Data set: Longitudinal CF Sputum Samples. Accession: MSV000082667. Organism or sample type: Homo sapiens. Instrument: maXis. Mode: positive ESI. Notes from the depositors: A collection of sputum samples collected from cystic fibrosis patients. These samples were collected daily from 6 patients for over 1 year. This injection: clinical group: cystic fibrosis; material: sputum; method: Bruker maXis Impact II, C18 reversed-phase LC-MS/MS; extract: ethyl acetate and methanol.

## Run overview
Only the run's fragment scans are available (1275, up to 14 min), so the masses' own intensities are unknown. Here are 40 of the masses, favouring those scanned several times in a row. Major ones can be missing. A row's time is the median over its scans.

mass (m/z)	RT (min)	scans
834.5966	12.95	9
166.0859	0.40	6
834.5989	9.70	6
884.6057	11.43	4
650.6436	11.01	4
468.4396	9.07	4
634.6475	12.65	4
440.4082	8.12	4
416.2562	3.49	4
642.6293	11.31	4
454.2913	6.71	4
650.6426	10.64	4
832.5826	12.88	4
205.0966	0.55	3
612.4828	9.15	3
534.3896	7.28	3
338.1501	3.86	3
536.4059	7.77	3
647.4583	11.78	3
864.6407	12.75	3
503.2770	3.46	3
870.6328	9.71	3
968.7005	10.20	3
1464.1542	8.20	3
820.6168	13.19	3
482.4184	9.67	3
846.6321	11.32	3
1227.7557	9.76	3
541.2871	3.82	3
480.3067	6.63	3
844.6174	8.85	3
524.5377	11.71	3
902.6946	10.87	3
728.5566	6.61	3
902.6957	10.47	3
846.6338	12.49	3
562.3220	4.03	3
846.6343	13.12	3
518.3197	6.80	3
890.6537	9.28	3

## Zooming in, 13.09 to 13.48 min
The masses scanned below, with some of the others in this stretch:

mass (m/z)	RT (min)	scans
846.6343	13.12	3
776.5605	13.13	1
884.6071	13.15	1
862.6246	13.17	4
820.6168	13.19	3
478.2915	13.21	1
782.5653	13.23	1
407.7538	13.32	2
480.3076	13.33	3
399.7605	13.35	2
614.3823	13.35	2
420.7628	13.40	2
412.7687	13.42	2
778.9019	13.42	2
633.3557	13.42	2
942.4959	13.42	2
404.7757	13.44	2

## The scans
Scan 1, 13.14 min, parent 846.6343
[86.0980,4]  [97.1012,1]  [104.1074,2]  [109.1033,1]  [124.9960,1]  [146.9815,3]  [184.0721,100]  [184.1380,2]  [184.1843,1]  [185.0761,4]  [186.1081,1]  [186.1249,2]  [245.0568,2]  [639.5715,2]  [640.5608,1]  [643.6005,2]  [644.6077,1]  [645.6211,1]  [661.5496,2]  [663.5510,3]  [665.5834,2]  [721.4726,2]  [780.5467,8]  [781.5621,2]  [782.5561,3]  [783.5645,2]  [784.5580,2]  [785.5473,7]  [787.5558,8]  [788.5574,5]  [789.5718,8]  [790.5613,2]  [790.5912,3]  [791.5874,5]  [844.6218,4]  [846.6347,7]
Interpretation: A weak lead: PC O-42:7, C50H88NO7P, [M+H]+. This scan alone may not settle the call.
Assigned peaks:
  788.5574: C46H79NO7P+ (loss of C4H10)
  846.6347: precursor

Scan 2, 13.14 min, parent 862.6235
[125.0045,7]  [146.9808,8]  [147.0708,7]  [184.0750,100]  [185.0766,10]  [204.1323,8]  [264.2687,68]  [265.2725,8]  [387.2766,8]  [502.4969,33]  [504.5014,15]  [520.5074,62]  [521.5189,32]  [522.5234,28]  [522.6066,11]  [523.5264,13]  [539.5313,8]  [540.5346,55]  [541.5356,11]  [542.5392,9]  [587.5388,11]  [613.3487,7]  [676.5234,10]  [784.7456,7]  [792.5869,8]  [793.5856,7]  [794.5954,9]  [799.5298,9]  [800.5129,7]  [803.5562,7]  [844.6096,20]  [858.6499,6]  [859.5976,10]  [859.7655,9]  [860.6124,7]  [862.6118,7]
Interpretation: Formula: undetermined. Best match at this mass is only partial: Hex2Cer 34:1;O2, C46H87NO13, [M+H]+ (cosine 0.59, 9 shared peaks).

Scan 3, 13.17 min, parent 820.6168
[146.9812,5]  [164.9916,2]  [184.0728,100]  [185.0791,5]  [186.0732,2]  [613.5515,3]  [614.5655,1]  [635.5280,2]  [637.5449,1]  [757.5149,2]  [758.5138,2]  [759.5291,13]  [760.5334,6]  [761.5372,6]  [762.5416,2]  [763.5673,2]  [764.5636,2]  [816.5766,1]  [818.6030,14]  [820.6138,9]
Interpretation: Probably PC O-40:6, C48H86NO7P, as [M+H]+. This scan alone may not settle the call.

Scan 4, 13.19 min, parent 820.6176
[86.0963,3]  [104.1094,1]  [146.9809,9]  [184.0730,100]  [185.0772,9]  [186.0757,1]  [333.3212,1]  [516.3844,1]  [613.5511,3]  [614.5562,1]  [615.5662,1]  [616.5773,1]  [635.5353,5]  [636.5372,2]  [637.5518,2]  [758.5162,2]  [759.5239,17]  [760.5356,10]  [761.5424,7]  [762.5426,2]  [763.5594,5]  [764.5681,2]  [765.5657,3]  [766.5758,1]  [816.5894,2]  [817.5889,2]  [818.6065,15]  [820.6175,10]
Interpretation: Probably PC O-40:6, C48H86NO7P, as [M+H]+. This scan alone may not settle the call.
Assigned peaks:
  635.5353: C36H76O6P+
  763.5594: C45H80O7P+ (loss of C3H7N)
  820.6175: precursor

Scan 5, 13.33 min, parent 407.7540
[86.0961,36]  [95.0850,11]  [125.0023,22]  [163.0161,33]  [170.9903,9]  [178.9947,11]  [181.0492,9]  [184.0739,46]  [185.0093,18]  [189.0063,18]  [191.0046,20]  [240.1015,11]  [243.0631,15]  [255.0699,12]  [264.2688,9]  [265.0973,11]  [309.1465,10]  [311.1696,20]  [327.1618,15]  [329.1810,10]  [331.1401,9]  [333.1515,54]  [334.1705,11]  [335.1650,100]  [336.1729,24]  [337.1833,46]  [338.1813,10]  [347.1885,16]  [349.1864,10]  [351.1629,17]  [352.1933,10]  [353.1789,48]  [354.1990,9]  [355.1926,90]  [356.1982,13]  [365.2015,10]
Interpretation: Fragments with one fitting formula: 95.0850 C7H11+, 86.0961 C5H12N+. Formula: undetermined. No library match.

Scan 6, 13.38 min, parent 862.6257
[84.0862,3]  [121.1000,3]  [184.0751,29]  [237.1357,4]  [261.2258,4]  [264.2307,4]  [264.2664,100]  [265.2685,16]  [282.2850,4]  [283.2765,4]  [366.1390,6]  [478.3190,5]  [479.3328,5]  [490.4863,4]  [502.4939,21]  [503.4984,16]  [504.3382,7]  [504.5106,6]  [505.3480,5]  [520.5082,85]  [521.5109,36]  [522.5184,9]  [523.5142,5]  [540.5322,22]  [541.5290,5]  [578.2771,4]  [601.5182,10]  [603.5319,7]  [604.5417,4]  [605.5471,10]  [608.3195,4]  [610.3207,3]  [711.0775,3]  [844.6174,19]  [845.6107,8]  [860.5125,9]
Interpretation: The ion is C46H88NO13+. This scan alone may not settle the call.

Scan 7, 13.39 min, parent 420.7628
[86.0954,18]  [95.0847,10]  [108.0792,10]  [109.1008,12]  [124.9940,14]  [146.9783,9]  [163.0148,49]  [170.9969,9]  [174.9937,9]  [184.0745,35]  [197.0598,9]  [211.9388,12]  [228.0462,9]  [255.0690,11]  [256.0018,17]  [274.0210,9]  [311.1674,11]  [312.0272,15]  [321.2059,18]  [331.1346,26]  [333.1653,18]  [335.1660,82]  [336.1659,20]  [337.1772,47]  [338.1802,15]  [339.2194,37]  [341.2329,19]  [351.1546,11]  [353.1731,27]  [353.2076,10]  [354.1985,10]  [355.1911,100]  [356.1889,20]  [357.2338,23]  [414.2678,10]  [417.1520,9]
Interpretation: Fragments with one fitting formula: 109.1008 C8H13+, 95.0847 C7H11+. Formula: undetermined. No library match.

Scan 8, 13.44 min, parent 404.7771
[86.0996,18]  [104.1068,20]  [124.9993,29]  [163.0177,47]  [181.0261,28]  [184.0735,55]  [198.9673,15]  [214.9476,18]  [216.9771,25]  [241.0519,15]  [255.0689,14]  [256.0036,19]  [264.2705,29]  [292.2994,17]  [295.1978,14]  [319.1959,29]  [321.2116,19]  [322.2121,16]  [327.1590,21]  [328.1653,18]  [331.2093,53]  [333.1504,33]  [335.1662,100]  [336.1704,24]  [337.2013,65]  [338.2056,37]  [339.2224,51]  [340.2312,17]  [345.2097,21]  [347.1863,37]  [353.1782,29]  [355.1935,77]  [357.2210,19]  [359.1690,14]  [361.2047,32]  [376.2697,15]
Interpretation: Fragments with one fitting formula: 104.1068 C5H14NO+. Formula: undetermined. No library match.

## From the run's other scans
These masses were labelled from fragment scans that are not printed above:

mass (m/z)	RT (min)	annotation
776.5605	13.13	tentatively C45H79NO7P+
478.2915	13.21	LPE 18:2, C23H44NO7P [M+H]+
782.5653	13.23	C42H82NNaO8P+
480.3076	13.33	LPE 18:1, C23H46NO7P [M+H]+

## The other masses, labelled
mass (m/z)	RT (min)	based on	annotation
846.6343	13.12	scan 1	tentatively PC O-42:7, C50H88NO7P [M+H]+
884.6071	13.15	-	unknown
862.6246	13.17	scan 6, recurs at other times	probably C46H88NO13+ (perhaps background, or a peak's tail)
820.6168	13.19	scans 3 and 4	likely PC O-40:6, C48H86NO7P [M+H]+
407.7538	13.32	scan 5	unknown
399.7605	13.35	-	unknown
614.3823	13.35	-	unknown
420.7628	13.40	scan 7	unknown
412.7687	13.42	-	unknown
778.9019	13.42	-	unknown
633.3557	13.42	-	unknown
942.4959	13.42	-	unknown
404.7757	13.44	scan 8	unknown